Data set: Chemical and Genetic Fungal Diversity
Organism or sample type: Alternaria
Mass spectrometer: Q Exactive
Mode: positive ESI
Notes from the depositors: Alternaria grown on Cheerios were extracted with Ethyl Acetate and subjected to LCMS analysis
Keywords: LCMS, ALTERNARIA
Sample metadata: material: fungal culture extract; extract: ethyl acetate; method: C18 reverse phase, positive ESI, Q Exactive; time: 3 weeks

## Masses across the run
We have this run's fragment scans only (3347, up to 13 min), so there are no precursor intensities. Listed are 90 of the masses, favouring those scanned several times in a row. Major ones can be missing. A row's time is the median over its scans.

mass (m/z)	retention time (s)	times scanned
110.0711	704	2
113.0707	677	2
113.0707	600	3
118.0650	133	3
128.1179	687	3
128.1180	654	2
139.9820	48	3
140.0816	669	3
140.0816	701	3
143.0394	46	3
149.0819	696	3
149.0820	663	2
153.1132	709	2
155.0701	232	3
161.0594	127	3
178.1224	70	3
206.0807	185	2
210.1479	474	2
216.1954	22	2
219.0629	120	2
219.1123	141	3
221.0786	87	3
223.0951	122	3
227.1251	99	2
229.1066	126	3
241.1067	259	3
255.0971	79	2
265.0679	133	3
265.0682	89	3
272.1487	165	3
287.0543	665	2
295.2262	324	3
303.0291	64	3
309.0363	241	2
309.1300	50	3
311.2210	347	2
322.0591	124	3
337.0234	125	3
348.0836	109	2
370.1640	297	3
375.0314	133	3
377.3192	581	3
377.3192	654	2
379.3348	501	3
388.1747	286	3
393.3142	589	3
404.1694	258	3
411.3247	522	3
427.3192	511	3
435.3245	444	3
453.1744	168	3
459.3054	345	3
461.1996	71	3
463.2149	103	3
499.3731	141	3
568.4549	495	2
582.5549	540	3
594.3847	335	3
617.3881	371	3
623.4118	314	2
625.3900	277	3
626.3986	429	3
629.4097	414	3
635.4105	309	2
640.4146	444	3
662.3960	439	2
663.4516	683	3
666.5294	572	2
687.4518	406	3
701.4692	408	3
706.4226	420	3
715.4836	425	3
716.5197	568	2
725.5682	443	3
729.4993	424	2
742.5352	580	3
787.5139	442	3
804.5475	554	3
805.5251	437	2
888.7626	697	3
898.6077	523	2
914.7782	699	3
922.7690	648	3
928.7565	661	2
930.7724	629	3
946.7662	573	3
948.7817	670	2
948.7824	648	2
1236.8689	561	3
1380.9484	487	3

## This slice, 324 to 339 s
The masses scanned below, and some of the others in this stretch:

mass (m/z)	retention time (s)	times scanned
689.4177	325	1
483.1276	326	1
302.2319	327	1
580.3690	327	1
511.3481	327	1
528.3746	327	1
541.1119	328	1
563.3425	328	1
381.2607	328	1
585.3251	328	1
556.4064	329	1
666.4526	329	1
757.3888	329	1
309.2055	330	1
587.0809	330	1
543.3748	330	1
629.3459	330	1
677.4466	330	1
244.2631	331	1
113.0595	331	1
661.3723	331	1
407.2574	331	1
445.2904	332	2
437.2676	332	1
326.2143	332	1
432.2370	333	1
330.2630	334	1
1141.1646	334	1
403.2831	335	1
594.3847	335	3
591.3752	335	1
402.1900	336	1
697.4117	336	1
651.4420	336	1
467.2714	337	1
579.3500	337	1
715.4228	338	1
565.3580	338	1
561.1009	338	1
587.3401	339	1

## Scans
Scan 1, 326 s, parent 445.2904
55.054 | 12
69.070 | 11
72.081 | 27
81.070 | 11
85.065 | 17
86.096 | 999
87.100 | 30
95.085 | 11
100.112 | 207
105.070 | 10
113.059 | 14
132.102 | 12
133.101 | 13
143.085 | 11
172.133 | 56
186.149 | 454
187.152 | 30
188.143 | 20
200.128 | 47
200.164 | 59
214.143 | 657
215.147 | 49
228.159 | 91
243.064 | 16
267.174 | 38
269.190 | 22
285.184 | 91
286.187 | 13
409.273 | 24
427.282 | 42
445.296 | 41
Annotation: Tentatively Subenniatin A, CC(C)C(O)C(=O)N(C)C(C(=O)OC(C(=O)N(C)C(C(=O)O)C(C)C)C(C)C)C(C)C (C22H40N2O7, [M+H]+).
Annotated peaks: 285.184 C19H25O2+; 228.159 C12H22NO3+; 214.143 C11H20NO3+; 200.164 C11H22NO2+; 200.128 C10H18NO3+; 186.149 C10H20NO2+; 172.133 C9H18NO2+; 100.112 C6H14N+; 86.096 C5H12N+
Structure candidates for C22H40N2O7 [M+H]+, most likely first: Subenniatin A, CC(C)C(O)C(=O)N(C)C(C(=O)OC(C(=O)N(C)C(C(=O)O)C(C)C)C(C)C)C(C)C (0.53); not listed (0.47)

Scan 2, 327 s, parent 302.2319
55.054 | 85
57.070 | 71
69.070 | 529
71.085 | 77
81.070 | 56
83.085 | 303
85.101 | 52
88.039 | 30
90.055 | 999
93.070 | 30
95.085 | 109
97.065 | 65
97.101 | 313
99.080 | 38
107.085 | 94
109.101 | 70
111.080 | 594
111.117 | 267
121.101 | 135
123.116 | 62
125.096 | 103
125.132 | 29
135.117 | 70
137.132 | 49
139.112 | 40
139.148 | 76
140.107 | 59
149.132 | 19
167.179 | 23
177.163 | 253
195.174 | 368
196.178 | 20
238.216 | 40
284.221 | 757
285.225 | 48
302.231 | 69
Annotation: Level 3: related to the [M+H]+ ion of 3-hydroxydecanoyl alanine, CCCCCCCC(O)CC(=O)NC(C)C(=O)O, with +C3H6 (+42.0470 Da). Ion C16H32NO4+, neutral C16H31NO4. The scaffold is a hypothesis.
Annotated peaks: 302.231 C16H32NO4+ precursor; 284.221 C16H30NO3+; 238.216 C15H28NO+; 195.174 C13H23O+; 177.163 C13H21+; 167.179 C12H23+; 149.132 C11H17+; 139.112 C9H15O+; 137.132 C10H17+; 135.117 C10H15+; 125.132 C9H17+; 123.116 C9H15+; 111.117 C8H15+; 109.101 C8H13+; 107.085 C8H11+; 99.080 C6H11O+; 97.101 C7H13+; 97.065 C6H9O+; 95.085 C7H11+; 93.070 C7H9+; 90.055 C3H8NO2+; 88.039 C3H6NO2+; 83.085 C6H11+; 81.070 C6H9+; 69.070 C5H9+; 57.070 C4H9+; 55.054 C4H7+

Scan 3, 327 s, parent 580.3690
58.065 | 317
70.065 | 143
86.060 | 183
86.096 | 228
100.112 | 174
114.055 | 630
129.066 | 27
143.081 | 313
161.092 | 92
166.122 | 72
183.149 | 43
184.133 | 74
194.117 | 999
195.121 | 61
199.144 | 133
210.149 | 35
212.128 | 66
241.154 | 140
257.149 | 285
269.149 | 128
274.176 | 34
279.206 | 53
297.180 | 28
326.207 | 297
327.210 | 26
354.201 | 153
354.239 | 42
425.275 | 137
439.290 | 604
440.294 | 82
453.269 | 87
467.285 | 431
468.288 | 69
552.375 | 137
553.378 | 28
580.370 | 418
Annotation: [M+H]+ of C29H49N5O7; a weak lead is CCC(C)C1NC(=O)C2CCCN2C(=O)C(C(C)C)OC(=O)CCNC(=O)C(C)N(C)C(=O)C(C(C)C)N(C)C1=O or something close to it. Likely class: Peptidomimetics.
Annotated peaks: 580.370 C29H50N5O7+ precursor; 552.375 C28H50N5O6+; 467.285 C23H39N4O6+; 453.269 C22H37N4O6+; 439.290 C22H39N4O5+; 425.275 C21H37N4O5+; 354.239 C18H32N3O4+; 354.201 C17H28N3O5+; 326.207 C16H28N3O4+; 279.206 C16H27N2O2+; 269.149 C13H21N2O4+; 257.149 C12H21N2O4+; 241.154 C12H21N2O3+; 212.128 C11H18NO3+; 199.144 C10H19N2O2+; 194.117 C11H16NO2+; 184.133 C10H18NO2+; 183.149 C10H19N2O+; 166.122 C10H16NO+; 161.092 C6H13N2O3+; 143.081 C6H11N2O2+; 114.055 C5H8NO2+; 100.112 C6H14N+; 86.096 C5H12N+; 86.060 C4H8NO+; 70.065 C4H8N+; 58.065 C3H8N+

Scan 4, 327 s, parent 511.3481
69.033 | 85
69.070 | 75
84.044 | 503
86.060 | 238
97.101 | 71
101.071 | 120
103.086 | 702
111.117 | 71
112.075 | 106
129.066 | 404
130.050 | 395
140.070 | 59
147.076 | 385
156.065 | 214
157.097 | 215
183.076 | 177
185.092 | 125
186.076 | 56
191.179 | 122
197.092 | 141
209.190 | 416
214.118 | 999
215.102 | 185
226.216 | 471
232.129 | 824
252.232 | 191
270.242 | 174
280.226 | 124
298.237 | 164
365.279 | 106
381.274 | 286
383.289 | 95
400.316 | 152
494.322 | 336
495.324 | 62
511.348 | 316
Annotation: Ion formula C26H47N4O6+; adduct and structure open. Likely class: Peptidomimetics.
Annotated peaks: 511.348 C26H47N4O6+ precursor; 494.322 C26H44N3O6+; 400.316 C21H42N3O4+; 383.289 C21H39N2O4+; 381.274 C21H37N2O4+; 365.279 C21H37N2O3+; 298.237 C17H32NO3+; 280.226 C17H30NO2+; 270.242 C16H32NO2+; 252.232 C16H30NO+; 232.129 C9H18N3O4+; 226.216 C14H28NO+; 215.102 C9H15N2O4+; 214.118 C9H16N3O3+; 209.190 C14H25O+; 197.092 C9H13N2O3+; 191.179 C14H23+; 186.076 C8H12NO4+; 185.092 C8H13N2O3+; 183.076 C8H11N2O3+; 157.097 C7H13N2O2+; 156.065 C7H10NO3+; 147.076 C5H11N2O3+; 140.070 C7H10NO2+; 130.050 C5H8NO3+; 129.066 C5H9N2O2+; 112.075 C6H10NO+; 111.117 C8H15+; 103.086 C4H11N2O+; 101.071 C4H9N2O+; 97.101 C7H13+; 86.060 C4H8NO+; 84.044 C4H6NO+; 69.070 C5H9+; 69.033 C4H5O+

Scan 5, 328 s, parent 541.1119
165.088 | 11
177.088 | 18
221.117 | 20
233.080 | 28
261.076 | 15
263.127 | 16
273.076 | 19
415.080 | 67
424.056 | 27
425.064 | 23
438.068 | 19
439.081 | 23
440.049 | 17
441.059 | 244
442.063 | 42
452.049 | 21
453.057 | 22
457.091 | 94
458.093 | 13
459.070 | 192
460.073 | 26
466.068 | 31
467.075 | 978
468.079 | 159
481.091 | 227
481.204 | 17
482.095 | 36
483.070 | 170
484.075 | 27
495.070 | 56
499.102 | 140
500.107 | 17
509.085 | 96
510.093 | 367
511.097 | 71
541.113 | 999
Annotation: Ion C30H21O10+, likely [M+H]+ of C30H20O10; structure open.
Annotated peaks: 541.113 C30H21O10+ precursor; 510.093 C29H18O9+•; 509.085 C29H17O9+; 499.102 C28H19O9+; 495.070 C28H15O9+; 483.070 C27H15O9+; 481.091 C28H17O8+; 467.075 C27H15O8+; 459.070 C25H15O9+; 457.091 C26H17O8+; 441.059 C25H13O8+; 415.080 C24H15O7+

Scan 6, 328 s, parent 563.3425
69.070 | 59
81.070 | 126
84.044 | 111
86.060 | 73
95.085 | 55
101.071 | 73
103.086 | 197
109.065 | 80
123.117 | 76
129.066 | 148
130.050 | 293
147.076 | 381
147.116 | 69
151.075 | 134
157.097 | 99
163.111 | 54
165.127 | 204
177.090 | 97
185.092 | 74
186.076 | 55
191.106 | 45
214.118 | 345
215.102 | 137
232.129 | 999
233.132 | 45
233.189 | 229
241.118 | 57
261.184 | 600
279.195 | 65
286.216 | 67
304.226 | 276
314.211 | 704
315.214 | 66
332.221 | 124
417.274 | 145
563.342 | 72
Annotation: Ion C29H47N4O7+, likely [M+H]+ of C29H46N4O7; structure open.
Annotated peaks: 563.342 C29H47N4O7+ precursor; 417.274 C24H37N2O4+; 332.221 C20H30NO3+; 314.211 C20H28NO2+; 304.226 C19H30NO2+; 286.216 C19H28NO+; 279.195 C17H27O3+; 261.184 C17H25O2+; 241.118 C11H17N2O4+; 233.189 C16H25O+; 232.129 C9H18N3O4+; 215.102 C9H15N2O4+; 214.118 C9H16N3O3+; 191.106 C12H15O2+; 186.076 C8H12NO4+; 185.092 C8H13N2O3+; 177.090 C11H13O2+; 165.127 C11H17O+; 163.111 C11H15O+; 157.097 C7H13N2O2+; 151.075 C9H11O2+; 147.116 C11H15+; 147.076 C5H11N2O3+; 130.050 C5H8NO3+; 129.066 C5H9N2O2+; 123.117 C9H15+; 109.065 C7H9O+; 103.086 C4H11N2O+; 101.071 C4H9N2O+; 95.085 C7H11+; 86.060 C4H8NO+; 84.044 C4H6NO+; 81.070 C6H9+; 69.070 C5H9+

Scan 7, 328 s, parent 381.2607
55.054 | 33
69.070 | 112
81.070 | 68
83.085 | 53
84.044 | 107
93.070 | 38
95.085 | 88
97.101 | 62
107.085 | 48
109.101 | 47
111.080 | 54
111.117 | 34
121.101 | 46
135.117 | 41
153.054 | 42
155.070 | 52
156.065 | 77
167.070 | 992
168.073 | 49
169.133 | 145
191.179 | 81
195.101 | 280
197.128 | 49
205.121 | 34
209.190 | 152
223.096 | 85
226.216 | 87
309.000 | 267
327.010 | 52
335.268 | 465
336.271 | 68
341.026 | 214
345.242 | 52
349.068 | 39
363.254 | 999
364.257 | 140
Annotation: Small ions: 169.133 C9H17N2O+, 156.065 C7H10NO3+, 155.070 C8H11O3+, 111.080 C7H11O+, 97.101 C7H13+, 95.085 C7H11+, 84.044 C4H6NO+, 83.085 C6H11+, 81.070 C6H9+, 69.070 C5H9+. No formula scored well. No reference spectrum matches.

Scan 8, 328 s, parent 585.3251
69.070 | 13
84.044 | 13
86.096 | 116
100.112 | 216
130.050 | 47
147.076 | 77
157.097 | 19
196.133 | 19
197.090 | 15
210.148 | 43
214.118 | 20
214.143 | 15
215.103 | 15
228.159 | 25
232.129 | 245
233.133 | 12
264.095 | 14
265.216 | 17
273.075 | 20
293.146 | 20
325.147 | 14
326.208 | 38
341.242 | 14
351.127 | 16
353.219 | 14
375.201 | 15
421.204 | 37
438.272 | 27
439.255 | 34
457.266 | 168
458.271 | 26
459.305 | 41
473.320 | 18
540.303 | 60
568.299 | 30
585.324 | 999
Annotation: Comes out with scan 6, and the two masses fit one molecule, C29H46N4O7, as [M+H]+ there and [M+Na]+ here. Going by this scan only: Mass differences fit NH3 to 568.299, CH3NO to 540.303. Small ions: 157.097 C7H13N2O2+, 147.076 C5H11N2O3+, 130.050 C5H8NO3+, 100.112 C6H14N+, 86.096 C5H12N+, 84.044 C4H6NO+, 69.070 C5H9+. Often a marker: 86.096 (leucine or isoleucine immonium); isomers are possible. Ranked ion formulas (unconfirmed): C31H45N4O7+ 0.13. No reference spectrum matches.

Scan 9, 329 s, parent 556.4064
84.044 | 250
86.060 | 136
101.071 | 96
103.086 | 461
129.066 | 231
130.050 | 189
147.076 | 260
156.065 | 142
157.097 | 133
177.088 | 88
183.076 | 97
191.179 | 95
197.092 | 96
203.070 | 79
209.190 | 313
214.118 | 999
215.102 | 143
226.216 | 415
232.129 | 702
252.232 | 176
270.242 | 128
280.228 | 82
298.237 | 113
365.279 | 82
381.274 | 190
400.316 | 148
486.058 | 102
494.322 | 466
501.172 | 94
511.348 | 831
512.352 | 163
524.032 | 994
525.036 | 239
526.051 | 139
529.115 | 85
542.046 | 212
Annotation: Mass differences fit C2H7N to 511.348. Small ions: 157.097 C7H13N2O2+, 156.065 C7H10NO3+, 147.076 C5H11N2O3+, 130.050 C5H8NO3+, 129.066 C5H9N2O2+, 103.086 C4H11N2O+, 101.071 C4H9N2O+, 86.060 C4H8NO+, 84.044 C4H6NO+. Often a marker: 84.044 (glutamate or glutamine fragment); isomers are possible. No formula scored well. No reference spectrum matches.

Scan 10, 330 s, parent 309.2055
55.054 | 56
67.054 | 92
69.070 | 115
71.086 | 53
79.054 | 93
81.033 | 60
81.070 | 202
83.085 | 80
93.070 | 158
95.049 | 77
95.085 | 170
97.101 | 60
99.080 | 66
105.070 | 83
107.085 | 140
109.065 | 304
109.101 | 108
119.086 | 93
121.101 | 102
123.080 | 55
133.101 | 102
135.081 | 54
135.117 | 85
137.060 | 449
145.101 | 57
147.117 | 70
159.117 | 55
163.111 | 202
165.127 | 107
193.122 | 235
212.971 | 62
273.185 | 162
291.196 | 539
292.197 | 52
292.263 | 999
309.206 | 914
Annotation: Ion formula C18H29O4+; adduct and structure open.
Annotated peaks: 309.206 C18H29O4+ precursor; 291.196 C18H27O3+; 273.185 C18H25O2+; 193.122 C12H17O2+; 165.127 C11H17O+; 163.111 C11H15O+; 159.117 C12H15+; 147.117 C11H15+; 145.101 C11H13+; 137.060 C8H9O2+; 135.117 C10H15+; 135.081 C9H11O+; 133.101 C10H13+; 123.080 C8H11O+; 121.101 C9H13+; 119.086 C9H11+; 109.101 C8H13+; 109.065 C7H9O+; 107.085 C8H11+; 105.070 C8H9+; 99.080 C6H11O+; 97.101 C7H13+; 95.085 C7H11+; 95.049 C6H7O+; 93.070 C7H9+; 83.085 C6H11+; 81.070 C6H9+; 81.033 C5H5O+; 79.054 C6H7+; 71.086 C5H11+; 69.070 C5H9+; 67.054 C5H7+; 55.054 C4H7+

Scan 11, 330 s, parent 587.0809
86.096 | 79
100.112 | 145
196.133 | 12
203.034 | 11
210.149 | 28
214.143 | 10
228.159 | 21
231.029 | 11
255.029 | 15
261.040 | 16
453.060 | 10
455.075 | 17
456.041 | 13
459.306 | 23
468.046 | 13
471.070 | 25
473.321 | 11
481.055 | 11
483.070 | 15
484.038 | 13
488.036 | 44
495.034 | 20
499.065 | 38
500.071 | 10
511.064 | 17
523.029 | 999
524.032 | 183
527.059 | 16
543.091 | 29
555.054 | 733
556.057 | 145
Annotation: Ion C30H19O13+, likely [M+H]+ of C30H18O13; structure open.
Annotated peaks: 555.054 C29H15O12+

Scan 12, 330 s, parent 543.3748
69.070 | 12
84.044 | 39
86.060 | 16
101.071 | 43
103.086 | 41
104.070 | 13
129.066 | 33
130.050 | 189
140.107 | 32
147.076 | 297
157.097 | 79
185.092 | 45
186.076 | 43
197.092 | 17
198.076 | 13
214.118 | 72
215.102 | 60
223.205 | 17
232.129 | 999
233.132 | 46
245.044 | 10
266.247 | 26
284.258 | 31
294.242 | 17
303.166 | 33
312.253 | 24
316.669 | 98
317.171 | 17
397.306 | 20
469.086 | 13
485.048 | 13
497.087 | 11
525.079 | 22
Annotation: Ion C27H51N4O7+, likely [M+H]+ of C27H50N4O7; structure open.
Annotated peaks: 232.129 C9H18N3O4+; 215.102 C9H15N2O4+; 214.118 C9H16N3O3+; 186.076 C8H12NO4+; 185.092 C8H13N2O3+; 157.097 C7H13N2O2+; 147.076 C5H11N2O3+; 130.050 C5H8NO3+; 103.086 C4H11N2O+; 101.071 C4H9N2O+

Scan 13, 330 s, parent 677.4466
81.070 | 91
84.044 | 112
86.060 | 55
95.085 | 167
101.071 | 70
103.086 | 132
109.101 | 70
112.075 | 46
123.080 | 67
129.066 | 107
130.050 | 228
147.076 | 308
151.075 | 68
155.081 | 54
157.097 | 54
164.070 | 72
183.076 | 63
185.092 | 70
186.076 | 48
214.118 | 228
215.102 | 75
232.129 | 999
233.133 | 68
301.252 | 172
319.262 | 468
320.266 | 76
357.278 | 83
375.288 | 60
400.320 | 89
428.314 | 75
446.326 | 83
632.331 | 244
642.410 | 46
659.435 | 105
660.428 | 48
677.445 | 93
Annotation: Mass differences fit H2O to 659.435. Small ions: 157.097 C7H13N2O2+, 155.081 C7H11N2O2+, 151.075 C9H11O2+, 147.076 C5H11N2O3+, 130.050 C5H8NO3+, 129.066 C5H9N2O2+, 123.080 C8H11O+, 109.101 C8H13+, 103.086 C4H11N2O+, 101.071 C4H9N2O+, 95.085 C7H11+, 86.060 C4H8NO+, 84.044 C4H6NO+, 81.070 C6H9+. Ranked ion formulas (unconfirmed): C36H61N4O8+ 0.36. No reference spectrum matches.

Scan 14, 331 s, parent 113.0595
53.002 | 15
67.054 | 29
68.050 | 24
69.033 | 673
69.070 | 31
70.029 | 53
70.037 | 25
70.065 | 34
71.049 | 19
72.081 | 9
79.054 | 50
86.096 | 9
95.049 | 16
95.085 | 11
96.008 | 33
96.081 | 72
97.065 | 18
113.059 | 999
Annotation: Tentatively (Hydroxyethyl)methacrylate, C=C(C)C(=O)OCCO (C6H10O3, [M+H-H2O]+).
Annotated peaks: 113.059 C6H9O2+ precursor; 69.070 C5H9+; 69.033 C4H5O+; 67.054 C5H7+
Structure candidates for C6H10O3 [M+H-H2O]+, most likely first: (Hydroxyethyl)methacrylate, C=C(C)C(=O)OCCO (0.67); not listed (0.33)

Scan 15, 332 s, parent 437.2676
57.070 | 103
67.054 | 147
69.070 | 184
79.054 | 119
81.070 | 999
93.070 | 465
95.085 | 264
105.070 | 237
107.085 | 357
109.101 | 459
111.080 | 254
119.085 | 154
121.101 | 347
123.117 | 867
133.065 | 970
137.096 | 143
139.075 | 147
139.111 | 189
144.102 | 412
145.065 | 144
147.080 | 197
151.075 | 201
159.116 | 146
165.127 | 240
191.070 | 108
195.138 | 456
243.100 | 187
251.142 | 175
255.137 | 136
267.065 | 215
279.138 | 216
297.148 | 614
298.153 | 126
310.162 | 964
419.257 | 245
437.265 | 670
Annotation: Best ion formula, uncertain: C28H37O4+.
Annotated peaks: 437.265 C28H37O4+ precursor; 419.257 C28H35O3+; 297.148 C19H21O3+; 279.138 C19H19O2+; 267.065 C16H11O4+; 255.137 C17H19O2+; 251.142 C18H19O+; 243.100 C15H15O3+; 195.138 C12H19O2+; 191.070 C11H11O3+; 165.127 C11H17O+; 159.116 C12H15+; 151.075 C9H11O2+; 147.080 C10H11O+; 145.065 C10H9O+; 139.111 C9H15O+; 139.075 C8H11O2+; 137.096 C9H13O+; 133.065 C9H9O+; 123.117 C9H15+; 121.101 C9H13+; 119.085 C9H11+; 111.080 C7H11O+; 109.101 C8H13+; 107.085 C8H11+; 105.070 C8H9+; 95.085 C7H11+; 93.070 C7H9+; 81.070 C6H9+; 79.054 C6H7+; 69.070 C5H9+; 67.054 C5H7+; 57.070 C4H9+

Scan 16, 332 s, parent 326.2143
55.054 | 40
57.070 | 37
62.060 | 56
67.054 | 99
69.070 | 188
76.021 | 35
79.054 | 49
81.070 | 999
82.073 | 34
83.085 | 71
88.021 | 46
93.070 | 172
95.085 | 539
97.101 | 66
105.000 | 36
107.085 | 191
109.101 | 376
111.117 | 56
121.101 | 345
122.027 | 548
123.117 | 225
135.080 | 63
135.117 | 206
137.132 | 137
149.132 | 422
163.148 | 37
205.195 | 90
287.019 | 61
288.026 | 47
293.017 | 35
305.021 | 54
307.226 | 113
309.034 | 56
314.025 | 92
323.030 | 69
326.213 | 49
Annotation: Tentatively S-farnesylcysteine, CC(C)=CCCC(C)=CCCC(C)=CCSCC(N)C(=O)O (C18H31NO2S, [M+H]+). Likely class: Prenol lipids.
Annotated peaks: 326.213 C18H32NO2S+ precursor; 205.195 C15H25+; 149.132 C11H17+; 137.132 C10H17+; 135.117 C10H15+; 135.080 C9H11O+; 123.117 C9H15+; 122.027 C3H8NO2S+; 121.101 C9H13+; 111.117 C8H15+; 109.101 C8H13+; 107.085 C8H11+; 97.101 C7H13+; 95.085 C7H11+; 93.070 C7H9+; 88.021 C3H6NS+; 83.085 C6H11+; 81.070 C6H9+; 79.054 C6H7+; 69.070 C5H9+; 67.054 C5H7+; 62.060 C2H8NO+; 55.054 C4H7+
Structure candidates for C18H31NO2S [M+H]+, most likely first: S-farnesylcysteine, CC(C)=CCCC(C)=CCCC(C)=CCSCC(N)C(=O)O (0.70); CC(C)=CCCC(C)=CCCC(C)=CCNC(CS)C(=O)O (0.08); not listed (0.22)

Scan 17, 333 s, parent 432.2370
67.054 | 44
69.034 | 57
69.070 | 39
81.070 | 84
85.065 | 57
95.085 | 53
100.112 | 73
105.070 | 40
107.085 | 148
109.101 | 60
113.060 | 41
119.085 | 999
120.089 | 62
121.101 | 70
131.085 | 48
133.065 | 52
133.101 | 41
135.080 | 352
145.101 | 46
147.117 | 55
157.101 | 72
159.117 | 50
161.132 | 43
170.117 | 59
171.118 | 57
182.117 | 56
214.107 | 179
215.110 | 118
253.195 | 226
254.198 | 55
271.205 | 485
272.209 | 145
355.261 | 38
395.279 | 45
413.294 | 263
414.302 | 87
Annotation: Ion formula C24H34NO6+; adduct and structure open. A better scan would help confirm this.
Annotated peaks: 271.205 C19H27O+; 253.195 C19H25+; 214.107 C10H16NO4+; 182.117 C10H16NO2+; 170.117 C9H16NO2+; 161.132 C12H17+; 159.117 C12H15+; 157.101 C12H13+; 147.117 C11H15+; 145.101 C11H13+; 135.080 C9H11O+; 133.101 C10H13+; 133.065 C9H9O+; 131.085 C10H11+; 121.101 C9H13+; 119.085 C9H11+; 113.060 C6H9O2+; 109.101 C8H13+; 107.085 C8H11+; 100.112 C6H14N+; 95.085 C7H11+; 85.065 C5H9O+; 81.070 C6H9+; 69.034 C4H5O+; 67.054 C5H7+

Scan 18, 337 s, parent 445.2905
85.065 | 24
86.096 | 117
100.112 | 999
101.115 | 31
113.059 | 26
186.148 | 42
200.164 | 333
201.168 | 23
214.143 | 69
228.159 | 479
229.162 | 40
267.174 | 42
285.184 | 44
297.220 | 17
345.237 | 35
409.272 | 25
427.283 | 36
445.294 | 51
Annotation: Best ion formula, uncertain: C22H41N2O7+.
Annotated peaks: 445.294 C22H41N2O7+ precursor; 285.184 C19H25O2+; 267.174 C19H23O+; 228.159 C12H22NO3+; 214.143 C11H20NO3+; 200.164 C11H22NO2+; 186.148 C10H20NO2+; 100.112 C6H14N+; 86.096 C5H12N+

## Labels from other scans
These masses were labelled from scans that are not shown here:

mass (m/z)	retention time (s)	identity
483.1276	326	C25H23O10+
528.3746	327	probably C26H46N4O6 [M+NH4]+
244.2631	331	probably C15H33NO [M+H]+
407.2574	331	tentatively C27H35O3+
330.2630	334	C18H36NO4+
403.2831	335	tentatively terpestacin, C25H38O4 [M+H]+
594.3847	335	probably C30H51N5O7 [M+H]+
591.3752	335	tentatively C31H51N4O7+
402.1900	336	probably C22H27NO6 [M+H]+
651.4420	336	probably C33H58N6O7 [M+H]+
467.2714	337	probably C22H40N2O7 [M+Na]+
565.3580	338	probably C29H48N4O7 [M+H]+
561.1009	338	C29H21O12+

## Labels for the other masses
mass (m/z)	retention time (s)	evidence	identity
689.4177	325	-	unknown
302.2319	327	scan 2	probably C16H31NO4 [M+H]+
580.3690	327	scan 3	tentatively CCC(C)C1NC(=O)C2CCCN2C(=O)C(C(C)C)OC(=O)CCNC(=O)C(C)N(C)C(=O)C(C(C)C)N(C)C1=O or an isomer, C29H49N5O7 [M+H]+
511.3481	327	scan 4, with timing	probably [M+H]+ of the molecule that gives 528.3746 (C26H46N4O6)
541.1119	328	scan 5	probably C30H20O10 [M+H]+
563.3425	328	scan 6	probably C29H46N4O7 [M+H]+
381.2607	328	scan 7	unknown
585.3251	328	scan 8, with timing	probably [M+Na]+ of the molecule that gives 563.3425 (C29H46N4O7)
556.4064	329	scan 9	unknown
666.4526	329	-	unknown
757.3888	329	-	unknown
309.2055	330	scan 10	C18H29O4+
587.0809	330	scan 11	probably C30H18O13 [M+H]+
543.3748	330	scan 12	probably C27H50N4O7 [M+H]+
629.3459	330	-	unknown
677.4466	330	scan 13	unknown
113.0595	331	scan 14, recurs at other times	tentatively (Hydroxyethyl)methacrylate, C6H10O3 [M+H-H2O]+, usually a lab contaminant (perhaps background, or a peak's tail)
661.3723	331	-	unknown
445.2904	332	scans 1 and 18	tentatively Subenniatin A, C22H40N2O7 [M+H]+
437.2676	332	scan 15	tentatively C28H37O4+
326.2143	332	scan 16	tentatively S-farnesylcysteine, C18H31NO2S [M+H]+
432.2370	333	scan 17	probably C24H34NO6+
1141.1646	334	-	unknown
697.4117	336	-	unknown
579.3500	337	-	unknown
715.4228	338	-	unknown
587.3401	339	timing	probably [M+Na]+ of the molecule that gives 565.3580 (C29H48N4O7)

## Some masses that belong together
- At 327 s, 2 masses probably come from one molecule, C26H46N4O6: 528.3746 [M+NH4]+ and 511.3481 [M+H]+.
- At 328 s, 2 masses probably come from one molecule, C29H46N4O7: 563.3425 [M+H]+ and 585.3251 [M+Na]+.
- At 338 s, 2 masses probably come from one molecule, C29H48N4O7: 565.3580 [M+H]+ and 587.3401 [M+Na]+.